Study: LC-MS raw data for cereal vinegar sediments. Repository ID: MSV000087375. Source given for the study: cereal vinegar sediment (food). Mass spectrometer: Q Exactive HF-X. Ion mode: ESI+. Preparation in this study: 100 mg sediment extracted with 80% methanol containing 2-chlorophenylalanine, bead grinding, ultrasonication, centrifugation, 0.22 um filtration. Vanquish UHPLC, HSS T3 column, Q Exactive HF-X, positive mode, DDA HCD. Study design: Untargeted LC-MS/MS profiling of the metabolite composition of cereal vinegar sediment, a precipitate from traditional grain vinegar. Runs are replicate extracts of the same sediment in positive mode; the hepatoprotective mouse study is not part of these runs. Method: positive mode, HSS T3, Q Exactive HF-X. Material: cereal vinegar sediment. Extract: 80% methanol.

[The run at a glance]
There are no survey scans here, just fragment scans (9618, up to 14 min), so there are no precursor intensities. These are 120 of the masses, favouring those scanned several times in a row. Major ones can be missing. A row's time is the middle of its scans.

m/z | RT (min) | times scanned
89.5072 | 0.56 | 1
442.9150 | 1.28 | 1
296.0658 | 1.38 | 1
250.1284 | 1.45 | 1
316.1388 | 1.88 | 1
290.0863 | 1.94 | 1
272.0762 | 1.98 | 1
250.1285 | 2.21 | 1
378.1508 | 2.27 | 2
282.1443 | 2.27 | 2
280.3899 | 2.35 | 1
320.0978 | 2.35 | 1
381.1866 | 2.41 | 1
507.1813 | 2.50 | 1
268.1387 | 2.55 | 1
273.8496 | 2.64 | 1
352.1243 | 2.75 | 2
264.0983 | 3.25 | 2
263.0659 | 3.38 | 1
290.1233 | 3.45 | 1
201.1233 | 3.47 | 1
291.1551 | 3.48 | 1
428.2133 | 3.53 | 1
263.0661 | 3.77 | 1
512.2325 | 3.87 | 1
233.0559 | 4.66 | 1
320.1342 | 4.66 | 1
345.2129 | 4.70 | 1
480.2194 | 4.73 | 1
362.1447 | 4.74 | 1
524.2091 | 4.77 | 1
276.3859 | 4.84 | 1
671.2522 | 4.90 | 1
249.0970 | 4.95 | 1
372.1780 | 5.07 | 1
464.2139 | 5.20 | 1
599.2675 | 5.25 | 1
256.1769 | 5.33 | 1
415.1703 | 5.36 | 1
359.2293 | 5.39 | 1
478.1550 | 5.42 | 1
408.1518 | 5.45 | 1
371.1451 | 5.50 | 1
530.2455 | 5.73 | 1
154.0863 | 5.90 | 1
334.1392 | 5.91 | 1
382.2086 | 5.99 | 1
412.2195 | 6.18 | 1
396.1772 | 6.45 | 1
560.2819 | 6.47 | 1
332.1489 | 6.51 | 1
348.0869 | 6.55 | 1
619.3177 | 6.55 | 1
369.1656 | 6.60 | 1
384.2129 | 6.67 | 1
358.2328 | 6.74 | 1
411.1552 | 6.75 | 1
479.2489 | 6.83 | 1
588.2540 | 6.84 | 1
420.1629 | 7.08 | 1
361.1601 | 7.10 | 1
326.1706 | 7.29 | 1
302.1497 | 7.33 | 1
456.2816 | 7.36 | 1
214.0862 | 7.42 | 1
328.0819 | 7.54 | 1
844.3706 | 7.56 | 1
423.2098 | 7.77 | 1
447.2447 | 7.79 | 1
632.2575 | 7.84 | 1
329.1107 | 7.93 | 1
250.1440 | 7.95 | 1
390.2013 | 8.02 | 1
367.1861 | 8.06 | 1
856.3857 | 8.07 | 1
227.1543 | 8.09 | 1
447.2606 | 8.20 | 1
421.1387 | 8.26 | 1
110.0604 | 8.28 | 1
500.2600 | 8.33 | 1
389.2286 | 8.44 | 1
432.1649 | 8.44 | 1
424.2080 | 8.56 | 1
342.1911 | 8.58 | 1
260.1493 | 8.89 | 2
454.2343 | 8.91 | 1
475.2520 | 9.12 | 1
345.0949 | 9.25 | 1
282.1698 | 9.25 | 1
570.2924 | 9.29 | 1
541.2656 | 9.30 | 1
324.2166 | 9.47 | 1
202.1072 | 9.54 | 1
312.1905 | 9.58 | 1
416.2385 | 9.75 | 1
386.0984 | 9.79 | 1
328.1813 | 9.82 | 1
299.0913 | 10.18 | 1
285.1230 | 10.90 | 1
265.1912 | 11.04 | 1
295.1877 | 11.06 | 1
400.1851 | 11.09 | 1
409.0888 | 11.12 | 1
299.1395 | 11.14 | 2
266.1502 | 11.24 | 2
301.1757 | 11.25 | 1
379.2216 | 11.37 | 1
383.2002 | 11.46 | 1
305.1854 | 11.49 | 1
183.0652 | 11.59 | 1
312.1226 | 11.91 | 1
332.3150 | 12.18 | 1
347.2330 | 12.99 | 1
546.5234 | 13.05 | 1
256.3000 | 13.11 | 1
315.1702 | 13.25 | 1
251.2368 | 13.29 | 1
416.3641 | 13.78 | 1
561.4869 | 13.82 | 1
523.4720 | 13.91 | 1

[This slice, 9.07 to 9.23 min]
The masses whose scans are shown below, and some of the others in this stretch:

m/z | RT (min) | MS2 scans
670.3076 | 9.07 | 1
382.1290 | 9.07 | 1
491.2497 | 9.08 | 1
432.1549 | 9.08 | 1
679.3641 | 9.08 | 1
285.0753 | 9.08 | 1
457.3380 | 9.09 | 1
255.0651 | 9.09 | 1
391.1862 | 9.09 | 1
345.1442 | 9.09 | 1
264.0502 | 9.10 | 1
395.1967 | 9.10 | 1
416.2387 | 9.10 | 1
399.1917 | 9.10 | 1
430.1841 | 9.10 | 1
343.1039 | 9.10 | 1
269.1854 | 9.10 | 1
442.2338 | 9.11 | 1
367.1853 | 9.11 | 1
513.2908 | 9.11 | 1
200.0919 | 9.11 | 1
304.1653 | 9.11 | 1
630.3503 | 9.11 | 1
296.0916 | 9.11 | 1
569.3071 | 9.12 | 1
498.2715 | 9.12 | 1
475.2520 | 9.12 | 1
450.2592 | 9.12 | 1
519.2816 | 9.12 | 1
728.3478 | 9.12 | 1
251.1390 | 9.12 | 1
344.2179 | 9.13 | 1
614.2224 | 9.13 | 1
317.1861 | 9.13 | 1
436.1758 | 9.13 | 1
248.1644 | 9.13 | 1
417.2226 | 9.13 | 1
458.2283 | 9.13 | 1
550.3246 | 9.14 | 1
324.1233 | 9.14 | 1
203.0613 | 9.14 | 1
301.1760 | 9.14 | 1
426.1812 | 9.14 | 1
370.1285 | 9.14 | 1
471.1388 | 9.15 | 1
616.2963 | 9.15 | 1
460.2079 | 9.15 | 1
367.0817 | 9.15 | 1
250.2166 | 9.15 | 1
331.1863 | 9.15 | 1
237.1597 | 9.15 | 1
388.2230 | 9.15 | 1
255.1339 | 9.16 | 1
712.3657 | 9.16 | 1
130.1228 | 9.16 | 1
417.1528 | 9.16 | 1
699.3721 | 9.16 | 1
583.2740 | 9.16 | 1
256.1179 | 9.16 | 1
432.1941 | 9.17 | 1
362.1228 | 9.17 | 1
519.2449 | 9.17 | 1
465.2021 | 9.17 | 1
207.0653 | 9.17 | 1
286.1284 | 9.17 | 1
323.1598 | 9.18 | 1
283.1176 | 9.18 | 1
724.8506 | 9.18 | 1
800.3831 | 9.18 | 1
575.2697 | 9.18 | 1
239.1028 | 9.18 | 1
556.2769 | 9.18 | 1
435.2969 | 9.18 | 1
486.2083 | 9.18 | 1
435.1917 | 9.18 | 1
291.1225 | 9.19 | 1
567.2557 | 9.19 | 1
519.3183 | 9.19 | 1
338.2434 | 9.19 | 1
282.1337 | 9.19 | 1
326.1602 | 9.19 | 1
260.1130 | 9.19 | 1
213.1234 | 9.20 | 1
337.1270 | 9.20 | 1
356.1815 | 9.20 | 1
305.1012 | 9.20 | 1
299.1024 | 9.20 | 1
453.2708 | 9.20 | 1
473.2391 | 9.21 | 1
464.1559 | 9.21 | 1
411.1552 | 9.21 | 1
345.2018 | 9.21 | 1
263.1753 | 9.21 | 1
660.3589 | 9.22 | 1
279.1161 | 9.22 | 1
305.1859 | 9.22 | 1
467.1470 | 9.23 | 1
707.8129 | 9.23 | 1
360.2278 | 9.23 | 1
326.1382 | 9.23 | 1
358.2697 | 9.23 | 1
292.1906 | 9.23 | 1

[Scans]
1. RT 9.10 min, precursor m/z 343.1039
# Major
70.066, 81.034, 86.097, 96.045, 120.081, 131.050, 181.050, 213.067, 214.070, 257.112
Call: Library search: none. Ranked ion formulas (unconfirmed): C16H15N4O5+ 0.39. Low-mass fragments fit 120.081 C8H10N+, 96.045 C5H6NO+, 86.097 C5H12N+, 81.034 C5H5O+, 70.066 C4H8N+.

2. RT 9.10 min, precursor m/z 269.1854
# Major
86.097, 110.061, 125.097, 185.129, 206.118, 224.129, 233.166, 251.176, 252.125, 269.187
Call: Formula C14H24N2O3 ([M+H]+), rings plus double bonds: 4. No structure assigned.
Assigned peaks: m/z 86.097 C5H12N+ (C9H13NO3 lost); m/z 110.061 C6H8NO+ (C8H17NO2 lost); m/z 125.097 C8H13O+ (C6H12N2O2 lost); m/z 185.129 C9H17N2O2+ (C5H8O lost); m/z 206.118 C12H16NO2+; m/z 224.129 C12H18NO3+ (C2H7N lost); m/z 233.166 C14H21N2O+ (2 H2O lost); m/z 251.176 C14H23N2O2+ (H2O lost); m/z 269.187 precursor

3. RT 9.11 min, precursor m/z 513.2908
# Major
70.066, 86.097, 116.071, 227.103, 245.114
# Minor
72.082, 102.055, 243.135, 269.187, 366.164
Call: C24H41N4O8+; most likely C24H40N4O8 as [M+H]+. No structure assigned.
Assigned peaks: m/z 70.066 C4H8N+; m/z 72.082 C4H10N+; m/z 86.097 C5H12N+; m/z 102.055 C4H8NO2+; m/z 116.071 C5H10NO2+; m/z 227.103 C10H15N2O4+; m/z 243.135 C11H19N2O4+; m/z 245.114 C10H17N2O5+; m/z 269.187 C14H25N2O3+

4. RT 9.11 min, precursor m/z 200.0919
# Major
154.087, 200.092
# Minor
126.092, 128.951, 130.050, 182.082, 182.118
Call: The ion is C9H14NO4+.
Assigned peaks: m/z 126.092 C7H12NO+ (C2H2O3 lost); m/z 154.087 C8H12NO2+ (CH2O2 lost); m/z 200.092 precursor

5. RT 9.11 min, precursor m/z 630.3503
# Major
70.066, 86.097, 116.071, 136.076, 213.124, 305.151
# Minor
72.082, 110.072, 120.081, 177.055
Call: C32H48N5O8+; most likely C32H47N5O8 as [M+H]+. No structure assigned.
Assigned peaks: m/z 70.066 C4H8N+; m/z 72.082 C4H10N+; m/z 86.097 C5H12N+; m/z 110.072 C5H8N3+; m/z 116.071 C5H10NO2+; m/z 120.081 C8H10N+; m/z 136.076 C8H10NO+; m/z 213.124 C10H17N2O3+; m/z 305.151 C16H21N2O4+

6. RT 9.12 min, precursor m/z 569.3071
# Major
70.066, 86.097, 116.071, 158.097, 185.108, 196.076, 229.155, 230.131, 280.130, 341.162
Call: C29H41N6O6+; most likely C29H40N6O6 as [M+H]+. No structure assigned.
Assigned peaks: m/z 70.066 C4H8N+; m/z 86.097 C5H12N+; m/z 116.071 C5H10NO2+; m/z 158.097 C11H12N+; m/z 185.108 C12H13N2+; m/z 196.076 C13H10NO+; m/z 229.155 C11H21N2O3+; m/z 230.131 C13H16N3O+; m/z 280.130 C13H18N3O4+; m/z 341.162 C18H21N4O3+

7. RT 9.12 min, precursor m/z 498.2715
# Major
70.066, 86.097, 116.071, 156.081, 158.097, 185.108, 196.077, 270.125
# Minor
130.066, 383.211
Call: C26H36N5O5+; most likely C26H35N5O5 as [M+H]+. No structure assigned. Class: Polypeptides.
Assigned peaks: m/z 70.066 C4H8N+; m/z 86.097 C5H12N+; m/z 116.071 C5H10NO2+; m/z 130.066 C9H8N+; m/z 156.081 C11H10N+; m/z 158.097 C11H12N+; m/z 185.108 C12H13N2+; m/z 196.077 C13H10NO+; m/z 270.125 C15H16N3O2+

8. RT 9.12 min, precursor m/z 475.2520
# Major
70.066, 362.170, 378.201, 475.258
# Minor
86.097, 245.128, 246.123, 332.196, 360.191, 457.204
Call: C22H36N4NaO6+; most likely C22H36N4O6 as [M+Na]+. No structure assigned.
Assigned peaks: m/z 70.066 C4H8N+; m/z 86.097 C5H12N+; m/z 245.128 C12H18N2NaO2+; m/z 246.123 C11H17N3NaO2+; m/z 332.196 C16H27N3NaO3+ (C6H9NO3 lost); m/z 360.191 C17H27N3NaO4+ (C5H9NO2 lost); m/z 362.170 C16H25N3NaO5+ (C6H11NO lost); m/z 378.201 C17H29N3NaO5+ (C5H7NO lost); m/z 475.258 precursor

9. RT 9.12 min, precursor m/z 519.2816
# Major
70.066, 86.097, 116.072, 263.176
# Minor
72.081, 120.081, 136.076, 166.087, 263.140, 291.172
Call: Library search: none. Ranked ion formulas (unconfirmed): C26H39N4O7+ 0.10. Low-mass fragments fit 136.076 C8H10NO+, 120.081 C8H10N+, 116.072 C5H10NO2+, 86.097 C5H12N+, 72.081 C4H10N+, 70.066 C4H8N+.

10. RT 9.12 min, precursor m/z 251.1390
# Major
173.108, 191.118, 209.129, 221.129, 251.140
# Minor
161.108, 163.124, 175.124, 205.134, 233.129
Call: The ion is C13H19N2O3+.
Assigned peaks: m/z 161.108 C10H13N2+ (C3H6O3 lost); m/z 163.124 C10H15N2+ (C3H4O3 lost); m/z 173.108 C11H13N2+ (C2H6O3 lost); m/z 175.124 C11H15N2+ (C2H4O3 lost); m/z 191.118 C11H15N2O+ (C2H4O2 lost); m/z 205.134 C12H17N2O+ (CH2O2 lost); m/z 209.129 C11H17N2O2+ (C2H2O lost); m/z 221.129 C12H17N2O2+ (CH2O lost); m/z 233.129 C13H17N2O2+ (H2O lost); m/z 251.140 precursor

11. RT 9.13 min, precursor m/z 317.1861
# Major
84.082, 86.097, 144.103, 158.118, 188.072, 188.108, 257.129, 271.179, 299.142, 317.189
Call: C18H25N2O3+; most likely C18H24N2O3 as [M+H]+. No structure assigned.
Assigned peaks: m/z 84.082 C5H10N+; m/z 86.097 C5H12N+; m/z 144.103 C7H14NO2+ (C11H11NO lost); m/z 158.118 C8H16NO2+ (C10H9NO lost); m/z 188.072 C11H10NO2+ (C7H15NO lost); m/z 188.108 C12H14NO+ (C6H11NO2 lost); m/z 257.129 C15H17N2O2+ (C3H8O lost); m/z 317.189 precursor

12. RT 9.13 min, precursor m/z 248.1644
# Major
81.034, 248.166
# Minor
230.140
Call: The ion is C15H22NO2+.
Assigned peaks: m/z 81.034 C5H5O+ (C10H17NO lost); m/z 248.166 precursor

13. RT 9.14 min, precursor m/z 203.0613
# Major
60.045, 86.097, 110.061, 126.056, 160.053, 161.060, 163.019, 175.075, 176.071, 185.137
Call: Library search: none. No confident formula. Low-mass fragments fit 126.056 C6H8NO2+, 110.061 C6H8NO+, 60.045 C2H6NO+.

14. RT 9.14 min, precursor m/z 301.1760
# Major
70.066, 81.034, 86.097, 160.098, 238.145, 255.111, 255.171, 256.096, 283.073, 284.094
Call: Tentative composition C14H25N2O5+.
Assigned peaks: m/z 70.066 C4H8N+; m/z 81.034 C5H5O+; m/z 86.097 C5H12N+; m/z 160.098 C7H14NO3+ (C7H11NO2 lost); m/z 238.145 C13H20NO3+ (CH5NO2 lost); m/z 255.111 C12H17NO5+•; m/z 255.171 C13H23N2O3+ (CH2O2 lost)

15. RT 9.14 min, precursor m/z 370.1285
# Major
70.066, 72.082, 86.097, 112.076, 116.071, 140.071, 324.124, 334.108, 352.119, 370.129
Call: Formula C20H19NO6 ([M+H]+), rings plus double bonds: 12. No structure assigned.
Assigned peaks: m/z 70.066 C4H8N+; m/z 72.082 C4H10N+; m/z 86.097 C5H12N+; m/z 112.076 C6H10NO+; m/z 116.071 C5H10NO2+; m/z 140.071 C7H10NO2+; m/z 324.124 C19H18NO4+ (CH2O2 lost); m/z 334.108 C20H16NO4+ (2 H2O lost); m/z 352.119 C20H18NO5+ (H2O lost); m/z 370.129 precursor

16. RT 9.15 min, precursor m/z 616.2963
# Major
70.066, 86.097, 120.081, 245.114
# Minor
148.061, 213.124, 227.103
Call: The ion is C30H42N5O9+.
Assigned peaks: m/z 70.066 C4H8N+; m/z 86.097 C5H12N+; m/z 120.081 C8H10N+; m/z 213.124 C10H17N2O3+; m/z 245.114 C10H17N2O5+

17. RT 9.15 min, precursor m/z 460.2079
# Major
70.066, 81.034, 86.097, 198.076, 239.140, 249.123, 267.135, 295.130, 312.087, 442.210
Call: Tentative composition C23H30N3O7+.
Assigned peaks: m/z 70.066 C4H8N+; m/z 81.034 C5H5O+; m/z 86.097 C5H12N+; m/z 239.140 C12H19N2O3+; m/z 267.135 C13H19N2O4+ (C10H11NO3 lost); m/z 295.130 C14H19N2O5+ (C9H11NO2 lost); m/z 312.087 C17H14NO5+ (C6H16N2O2 lost)

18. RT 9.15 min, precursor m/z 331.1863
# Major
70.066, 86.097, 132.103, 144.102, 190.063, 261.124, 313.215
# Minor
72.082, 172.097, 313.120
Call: Tentative composition C15H27N2O6+. Another ion of the same compound would help confirm this.
Assigned peaks: m/z 70.066 C4H8N+; m/z 72.082 C4H10N+; m/z 86.097 C5H12N+; m/z 132.103 C6H14NO2+ (C9H13NO4 lost); m/z 144.102 C7H14NO2+ (C8H13NO4 lost); m/z 172.097 C8H14NO3+ (C7H13NO3 lost); m/z 261.124 C14H17N2O3+

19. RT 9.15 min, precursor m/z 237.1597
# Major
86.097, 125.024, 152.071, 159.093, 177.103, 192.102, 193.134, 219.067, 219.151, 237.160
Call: The ion is C13H21N2O2+.
Assigned peaks: m/z 86.097 C5H12N+ (C8H9NO2 lost); m/z 152.071 C8H10NO2+ (C5H11N lost); m/z 159.093 C10H11N2+; m/z 177.103 C10H13N2O+ (C3H8O lost); m/z 192.102 C11H14NO2+ (C2H7N lost); m/z 193.134 C11H17N2O+ (C2H4O lost); m/z 219.151 C13H19N2O+ (H2O lost); m/z 237.160 precursor

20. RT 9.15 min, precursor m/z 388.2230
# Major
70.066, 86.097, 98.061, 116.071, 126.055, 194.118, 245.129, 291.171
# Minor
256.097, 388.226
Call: C21H30N3O4+; most likely C21H29N3O4 as [M+H]+. No structure assigned.
Assigned peaks: m/z 70.066 C4H8N+; m/z 86.097 C5H12N+; m/z 98.061 C5H8NO+; m/z 116.071 C5H10NO2+; m/z 126.055 C6H8NO2+; m/z 194.118 C11H16NO2+ (C10H14N2O2 lost); m/z 245.129 C14H17N2O2+ (C7H13NO2 lost); m/z 256.097 C15H14NO3+ (C6H16N2O lost); m/z 291.171 C16H23N2O3+ (C5H7NO lost); m/z 388.226 precursor

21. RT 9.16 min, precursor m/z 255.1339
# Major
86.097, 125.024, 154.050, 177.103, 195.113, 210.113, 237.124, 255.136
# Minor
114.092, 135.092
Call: C12H19N2O4+; most likely C12H18N2O4 as [M+H]+. No structure assigned.
Assigned peaks: m/z 86.097 C5H12N+ (C7H7NO4 lost); m/z 114.092 C6H12NO+ (C6H7NO3 lost); m/z 125.024 C6H5O3+ (C6H14N2O lost); m/z 135.092 C8H11N2+ (C4H8O4 lost); m/z 154.050 C7H8NO3+ (C5H11NO lost); m/z 177.103 C10H13N2O+ (C2H6O3 lost); m/z 195.113 C10H15N2O2+ (C2H4O2 lost); m/z 210.113 C11H16NO3+ (CH3NO lost); m/z 237.124 C12H17N2O3+ (H2O lost); m/z 255.136 precursor

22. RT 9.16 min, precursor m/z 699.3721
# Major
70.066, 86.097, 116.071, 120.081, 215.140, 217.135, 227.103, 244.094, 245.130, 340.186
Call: C35H51N6O9+; most likely C35H50N6O9 as [M+H]+. No structure assigned. Class: Polypeptides.
Assigned peaks: m/z 70.066 C4H8N+; m/z 86.097 C5H12N+; m/z 116.071 C5H10NO2+; m/z 120.081 C8H10N+; m/z 215.140 C10H19N2O3+; m/z 217.135 C13H17N2O+; m/z 227.103 C10H15N2O4+; m/z 244.094 C9H14N3O5+; m/z 245.130 C14H17N2O2+

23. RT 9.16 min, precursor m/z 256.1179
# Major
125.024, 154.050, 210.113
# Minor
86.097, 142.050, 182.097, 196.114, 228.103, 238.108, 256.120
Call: C12H18NO5+; most likely C12H17NO5 as [M+H]+. No structure assigned. Class: Carboxylic acids and derivatives.
Assigned peaks: m/z 86.097 C5H12N+ (C7H6O5 lost); m/z 125.024 C6H5O3+ (C6H13NO2 lost); m/z 142.050 C6H8NO3+ (C6H10O2 lost); m/z 154.050 C7H8NO3+ (C5H10O2 lost); m/z 210.113 C11H16NO3+ (CH2O2 lost); m/z 256.120 precursor

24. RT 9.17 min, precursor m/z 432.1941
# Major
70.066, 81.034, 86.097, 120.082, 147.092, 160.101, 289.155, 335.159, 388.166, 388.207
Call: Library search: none. No confident formula. Neutral losses: CO2 to 388.207. Low-mass fragments fit 147.092 C9H11N2+, 120.082 C8H10N+, 86.097 C5H12N+, 81.034 C5H5O+, 70.066 C4H8N+.

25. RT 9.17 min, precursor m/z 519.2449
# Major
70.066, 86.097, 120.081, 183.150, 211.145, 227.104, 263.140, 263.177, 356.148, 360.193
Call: C25H35N4O8+; most likely C25H34N4O8 as [M+H]+. No structure assigned.
Assigned peaks: m/z 70.066 C4H8N+; m/z 86.097 C5H12N+; m/z 120.081 C8H10N+; m/z 183.150 C10H19N2O+; m/z 211.145 C11H19N2O2+; m/z 227.104 C10H15N2O4+; m/z 263.140 C14H19N2O3+; m/z 263.177 C15H23N2O2+; m/z 356.148 C15H22N3O7+ (C10H13NO lost); m/z 360.193 C19H26N3O4+ (C6H9NO4 lost)

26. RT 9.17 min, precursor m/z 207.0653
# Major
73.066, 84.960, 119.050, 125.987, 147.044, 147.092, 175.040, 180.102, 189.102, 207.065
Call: Tentative composition C11H11O4+.

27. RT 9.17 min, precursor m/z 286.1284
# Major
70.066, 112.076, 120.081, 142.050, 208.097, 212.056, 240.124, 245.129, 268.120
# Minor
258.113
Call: C13H20NO6+; most likely C13H19NO6 as [M+H]+. No structure assigned.
Assigned peaks: m/z 70.066 C4H8N+; m/z 112.076 C6H10NO+ (C7H10O5 lost); m/z 120.081 C8H10N+ (C5H10O6 lost); m/z 142.050 C6H8NO3+ (C7H12O3 lost); m/z 208.097 C11H14NO3+ (C2H6O3 lost); m/z 212.056 C9H10NO5+ (C4H10O lost); m/z 240.124 C12H18NO4+ (CH2O2 lost); m/z 268.120 C13H18NO5+ (H2O lost)

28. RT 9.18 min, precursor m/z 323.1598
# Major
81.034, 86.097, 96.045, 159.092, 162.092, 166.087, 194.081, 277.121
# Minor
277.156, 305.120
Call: Tentative composition C16H23N2O5+.
Assigned peaks: m/z 81.034 C5H5O+; m/z 86.097 C5H12N+; m/z 96.045 C5H6NO+; m/z 159.092 C10H11N2+ (C6H12O5 lost); m/z 162.092 C10H12NO+ (C6H11NO4 lost); m/z 166.087 C9H12NO2+ (C7H11NO3 lost); m/z 194.081 C10H12NO3+ (C6H11NO2 lost); m/z 277.156 C15H21N2O3+ (CH2O2 lost)

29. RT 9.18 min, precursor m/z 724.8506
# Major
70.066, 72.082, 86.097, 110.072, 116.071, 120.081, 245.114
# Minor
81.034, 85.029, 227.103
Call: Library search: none. No confident formula. Low-mass fragments fit 120.081 C8H10N+, 116.071 C5H10NO2+, 110.072 C5H8N3+, 86.097 C5H12N+, 85.029 C4H5O2+, 81.034 C5H5O+, 72.082 C4H10N+, 70.066 C4H8N+.

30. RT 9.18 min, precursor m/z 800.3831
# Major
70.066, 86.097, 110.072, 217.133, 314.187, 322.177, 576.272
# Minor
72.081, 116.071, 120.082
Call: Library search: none. No confident formula. Low-mass fragments fit 120.082 C8H10N+, 116.071 C5H10NO2+, 110.072 C5H8N3+, 86.097 C5H12N+, 72.081 C4H10N+, 70.066 C4H8N+.

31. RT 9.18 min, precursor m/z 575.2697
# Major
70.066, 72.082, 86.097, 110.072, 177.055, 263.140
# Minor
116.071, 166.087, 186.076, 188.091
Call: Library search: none. No confident formula. Low-mass fragments fit 116.071 C5H10NO2+, 110.072 C5H8N3+, 86.097 C5H12N+, 72.082 C4H10N+, 70.066 C4H8N+.

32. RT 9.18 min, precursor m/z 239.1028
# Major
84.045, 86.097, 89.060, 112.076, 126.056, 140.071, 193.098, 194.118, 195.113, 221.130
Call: C11H15N2O4+; most likely C11H14N2O4 as [M+H]+. No structure assigned.
Assigned peaks: m/z 84.045 C4H6NO+ (C7H9NO3 lost); m/z 86.097 C5H12N+ (C6H3NO4 lost); m/z 89.060 C4H9O2+ (C7H6N2O2 lost); m/z 112.076 C6H10NO+ (C5H5NO3 lost); m/z 126.056 C6H8NO2+ (C5H7NO2 lost); m/z 140.071 C7H10NO2+ (C4H5NO2 lost); m/z 193.098 C10H13N2O2+ (CH2O2 lost); m/z 195.113 C10H15N2O2+ (CO2 lost)
Chance of each structure for C11H14N2O4 [M+H]+: CC(C)C(NC(=O)c1ccc[nH]c1=O)C(=O)O: 0.30; CC(C)C(NC(=O)c1c[nH]ccc1=O)C(=O)O: 0.03; not listed: 0.67

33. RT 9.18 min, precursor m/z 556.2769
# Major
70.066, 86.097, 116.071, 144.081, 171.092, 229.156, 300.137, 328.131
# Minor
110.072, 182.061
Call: C28H38N5O7+; most likely C28H37N5O7 as [M+H]+. No structure assigned.
Assigned peaks: m/z 70.066 C4H8N+; m/z 86.097 C5H12N+; m/z 110.072 C5H8N3+; m/z 116.071 C5H10NO2+; m/z 144.081 C10H10N+; m/z 171.092 C11H11N2+; m/z 182.061 C12H8NO+; m/z 229.156 C11H21N2O3+; m/z 300.137 C16H18N3O3+; m/z 328.131 C17H18N3O4+

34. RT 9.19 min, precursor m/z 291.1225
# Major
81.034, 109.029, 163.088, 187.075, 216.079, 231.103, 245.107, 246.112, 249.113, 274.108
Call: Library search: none. No confident formula. Neutral losses: C2H2O to 249.113, C2H4O2 to 231.103. Low-mass fragments fit 109.029 C6H5O2+, 81.034 C5H5O+.

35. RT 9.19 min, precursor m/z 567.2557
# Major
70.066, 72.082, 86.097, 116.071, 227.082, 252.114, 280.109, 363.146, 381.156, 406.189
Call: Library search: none. No confident formula. Low-mass fragments fit 116.071 C5H10NO2+, 86.097 C5H12N+, 72.082 C4H10N+, 70.066 C4H8N+.

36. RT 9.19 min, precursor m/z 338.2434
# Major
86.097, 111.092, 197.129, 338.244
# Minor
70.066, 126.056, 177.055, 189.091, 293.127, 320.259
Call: Tentative composition C18H32N3O3+.
Assigned peaks: m/z 70.066 C4H8N+; m/z 86.097 C5H12N+; m/z 111.092 C6H11N2+; m/z 126.056 C6H8NO2+; m/z 177.055 C10H9O3+; m/z 197.129 C10H17N2O2+ (C8H15NO lost); m/z 338.244 precursor

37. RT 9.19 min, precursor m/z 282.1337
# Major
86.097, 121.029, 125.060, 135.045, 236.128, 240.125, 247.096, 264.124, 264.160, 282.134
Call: C14H20NO5+; most likely C14H19NO5 as [M+H]+. No structure assigned.
Assigned peaks: m/z 86.097 C5H12N+ (C9H8O5 lost); m/z 121.029 C7H5O2+ (C7H15NO3 lost); m/z 125.060 C7H9O2+ (C7H11NO3 lost); m/z 135.045 C8H7O2+ (C6H13NO3 lost); m/z 236.128 C13H18NO3+ (CH2O2 lost); m/z 240.125 C12H18NO4+ (C2H2O lost); m/z 264.124 C14H18NO4+ (H2O lost); m/z 282.134 precursor

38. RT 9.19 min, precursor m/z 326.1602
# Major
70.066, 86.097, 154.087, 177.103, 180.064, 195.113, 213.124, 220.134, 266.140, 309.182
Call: The ion is C16H24NO6+.
Assigned peaks: m/z 70.066 C4H8N+; m/z 86.097 C5H12N+; m/z 154.087 C8H12NO2+ (C8H12O4 lost); m/z 220.134 C13H18NO2+ (C3H6O4 lost); m/z 266.140 C14H20NO4+ (C2H4O2 lost)

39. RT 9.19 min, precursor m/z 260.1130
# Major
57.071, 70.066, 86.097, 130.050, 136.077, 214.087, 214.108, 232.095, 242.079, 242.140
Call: C11H18NO6+; most likely C11H17NO6 as [M+H]+. No structure assigned.
Assigned peaks: m/z 57.071 C4H9+; m/z 70.066 C4H8N+ (C7H10O6 lost); m/z 86.097 C5H12N+ (C6H6O6 lost); m/z 130.050 C5H8NO3+ (C6H10O3 lost); m/z 136.077 C8H10NO+ (C3H8O5 lost); m/z 214.108 C10H16NO4+ (CH2O2 lost); m/z 242.079 C11H14O6+•

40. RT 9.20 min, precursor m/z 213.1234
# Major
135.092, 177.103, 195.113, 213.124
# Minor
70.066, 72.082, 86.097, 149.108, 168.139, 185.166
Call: The ion is C10H17N2O3+. Class: Diazines.
Assigned peaks: m/z 70.066 C4H8N+ (C6H9NO3 lost); m/z 72.082 C4H10N+ (C6H7NO3 lost); m/z 86.097 C5H12N+ (C5H5NO3 lost); m/z 135.092 C8H11N2+ (C2H6O3 lost); m/z 149.108 C9H13N2+ (CH2O2 + H2O lost); m/z 177.103 C10H13N2O+ (2 H2O lost); m/z 195.113 C10H15N2O2+ (H2O lost); m/z 213.124 precursor

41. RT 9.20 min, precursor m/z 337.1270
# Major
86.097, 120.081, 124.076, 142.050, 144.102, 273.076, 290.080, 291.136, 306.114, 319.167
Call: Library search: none. No confident formula. Low-mass fragments fit 144.102 C7H14NO2+, 142.050 C6H8NO3+, 124.076 C7H10NO+, 120.081 C8H10N+, 86.097 C5H12N+.

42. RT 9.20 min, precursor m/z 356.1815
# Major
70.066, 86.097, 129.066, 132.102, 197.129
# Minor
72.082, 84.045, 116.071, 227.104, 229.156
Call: Tentative composition C16H26N3O6+. This spectrum alone may not be enough to confirm it.
Assigned peaks: m/z 70.066 C4H8N+; m/z 72.082 C4H10N+; m/z 84.045 C4H6NO+; m/z 86.097 C5H12N+; m/z 116.071 C5H10NO2+; m/z 129.066 C5H9N2O2+; m/z 132.102 C6H14NO2+; m/z 197.129 C10H17N2O2+ (C6H9NO4 lost); m/z 227.104 C10H15N2O4+ (C6H11NO2 lost); m/z 229.156 C11H21N2O3+ (C5H5NO3 lost)

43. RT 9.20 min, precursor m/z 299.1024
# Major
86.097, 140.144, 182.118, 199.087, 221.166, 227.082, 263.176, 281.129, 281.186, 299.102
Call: Tentative composition C16H15N2O4+.

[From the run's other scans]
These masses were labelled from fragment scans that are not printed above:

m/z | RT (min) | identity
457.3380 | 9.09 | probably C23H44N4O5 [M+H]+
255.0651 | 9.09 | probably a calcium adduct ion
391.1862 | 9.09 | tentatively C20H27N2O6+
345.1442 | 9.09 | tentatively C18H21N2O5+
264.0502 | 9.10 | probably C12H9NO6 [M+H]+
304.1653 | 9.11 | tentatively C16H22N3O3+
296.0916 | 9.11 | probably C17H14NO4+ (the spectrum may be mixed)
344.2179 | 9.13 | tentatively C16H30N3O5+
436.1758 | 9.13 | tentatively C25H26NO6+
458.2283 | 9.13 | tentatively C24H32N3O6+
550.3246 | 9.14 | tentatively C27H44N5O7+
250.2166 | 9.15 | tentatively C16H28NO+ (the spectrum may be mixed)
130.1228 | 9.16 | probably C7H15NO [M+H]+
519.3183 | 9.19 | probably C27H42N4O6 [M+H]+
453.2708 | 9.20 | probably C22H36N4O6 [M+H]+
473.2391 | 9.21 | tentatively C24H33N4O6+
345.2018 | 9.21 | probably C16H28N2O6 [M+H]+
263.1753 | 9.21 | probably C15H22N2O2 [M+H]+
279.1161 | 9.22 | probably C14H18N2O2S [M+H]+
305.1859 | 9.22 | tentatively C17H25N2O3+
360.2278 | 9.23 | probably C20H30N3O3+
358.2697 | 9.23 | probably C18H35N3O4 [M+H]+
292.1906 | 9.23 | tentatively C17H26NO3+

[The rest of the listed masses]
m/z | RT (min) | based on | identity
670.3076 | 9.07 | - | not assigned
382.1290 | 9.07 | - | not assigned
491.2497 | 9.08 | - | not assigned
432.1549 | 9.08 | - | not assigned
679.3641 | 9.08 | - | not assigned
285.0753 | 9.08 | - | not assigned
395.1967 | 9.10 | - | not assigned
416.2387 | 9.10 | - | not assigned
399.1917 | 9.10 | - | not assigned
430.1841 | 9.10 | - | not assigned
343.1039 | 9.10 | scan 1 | not assigned
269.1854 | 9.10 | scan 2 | probably C14H24N2O3 [M+H]+
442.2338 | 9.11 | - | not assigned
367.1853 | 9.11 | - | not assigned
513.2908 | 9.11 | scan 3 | probably C24H40N4O8 [M+H]+
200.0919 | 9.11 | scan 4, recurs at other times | C9H14NO4+ (perhaps background, or a peak's tail)
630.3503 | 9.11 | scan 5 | probably C32H47N5O8 [M+H]+
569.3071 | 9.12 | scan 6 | probably C29H40N6O6 [M+H]+
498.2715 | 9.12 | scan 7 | probably C26H35N5O5 [M+H]+
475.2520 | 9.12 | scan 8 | probably C22H36N4O6 [M+Na]+
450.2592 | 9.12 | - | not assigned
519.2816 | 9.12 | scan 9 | not assigned
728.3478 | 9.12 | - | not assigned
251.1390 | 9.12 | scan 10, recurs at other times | C13H19N2O3+ (perhaps background, or a peak's tail)
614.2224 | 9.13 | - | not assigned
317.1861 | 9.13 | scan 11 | probably C18H24N2O3 [M+H]+
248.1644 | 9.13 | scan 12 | C15H22NO2+
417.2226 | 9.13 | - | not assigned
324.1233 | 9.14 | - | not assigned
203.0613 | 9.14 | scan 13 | not assigned
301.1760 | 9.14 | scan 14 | tentatively C14H25N2O5+
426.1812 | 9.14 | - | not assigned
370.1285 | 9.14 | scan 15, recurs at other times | probably C20H19NO6 [M+H]+ (perhaps background, or a peak's tail)
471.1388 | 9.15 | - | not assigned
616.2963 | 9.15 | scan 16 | C30H42N5O9+
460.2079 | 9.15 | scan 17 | tentatively C23H30N3O7+
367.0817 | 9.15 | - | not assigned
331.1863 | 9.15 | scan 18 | tentatively C15H27N2O6+
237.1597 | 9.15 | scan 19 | C13H21N2O2+
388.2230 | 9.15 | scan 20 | probably C21H29N3O4 [M+H]+
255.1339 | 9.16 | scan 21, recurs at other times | probably C12H18N2O4 [M+H]+ (perhaps background, or a peak's tail)
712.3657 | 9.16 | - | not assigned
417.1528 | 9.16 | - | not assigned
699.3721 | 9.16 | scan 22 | probably C35H50N6O9 [M+H]+
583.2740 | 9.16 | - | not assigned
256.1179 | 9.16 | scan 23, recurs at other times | probably C12H17NO5 [M+H]+ (perhaps background, or a peak's tail)
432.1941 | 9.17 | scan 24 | not assigned
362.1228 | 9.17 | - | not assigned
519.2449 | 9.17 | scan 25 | probably C25H34N4O8 [M+H]+
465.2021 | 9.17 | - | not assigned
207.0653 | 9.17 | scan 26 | tentatively C11H11O4+
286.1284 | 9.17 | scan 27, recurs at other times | probably C13H19NO6 [M+H]+ (perhaps background, or a peak's tail)
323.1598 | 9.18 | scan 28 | tentatively C16H23N2O5+
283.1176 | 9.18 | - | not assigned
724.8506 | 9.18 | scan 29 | not assigned
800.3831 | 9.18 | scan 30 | not assigned
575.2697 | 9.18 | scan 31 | not assigned
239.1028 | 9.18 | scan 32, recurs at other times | probably C11H14N2O4 [M+H]+ (perhaps background, or a peak's tail)
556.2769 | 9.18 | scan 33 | probably C28H37N5O7 [M+H]+
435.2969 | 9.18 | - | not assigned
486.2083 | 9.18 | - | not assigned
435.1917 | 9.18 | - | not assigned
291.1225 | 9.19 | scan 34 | not assigned
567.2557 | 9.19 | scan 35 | not assigned
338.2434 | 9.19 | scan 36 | tentatively C18H32N3O3+
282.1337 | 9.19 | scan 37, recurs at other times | probably C14H19NO5 [M+H]+ (perhaps background, or a peak's tail)
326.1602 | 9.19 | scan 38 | C16H24NO6+
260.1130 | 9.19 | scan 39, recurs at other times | probably C11H17NO6 [M+H]+ (perhaps background, or a peak's tail)
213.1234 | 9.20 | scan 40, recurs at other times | C10H17N2O3+ (perhaps background, or a peak's tail)
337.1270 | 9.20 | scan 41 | not assigned
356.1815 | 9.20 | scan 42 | tentatively C16H26N3O6+
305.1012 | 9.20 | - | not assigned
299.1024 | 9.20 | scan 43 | tentatively C16H15N2O4+
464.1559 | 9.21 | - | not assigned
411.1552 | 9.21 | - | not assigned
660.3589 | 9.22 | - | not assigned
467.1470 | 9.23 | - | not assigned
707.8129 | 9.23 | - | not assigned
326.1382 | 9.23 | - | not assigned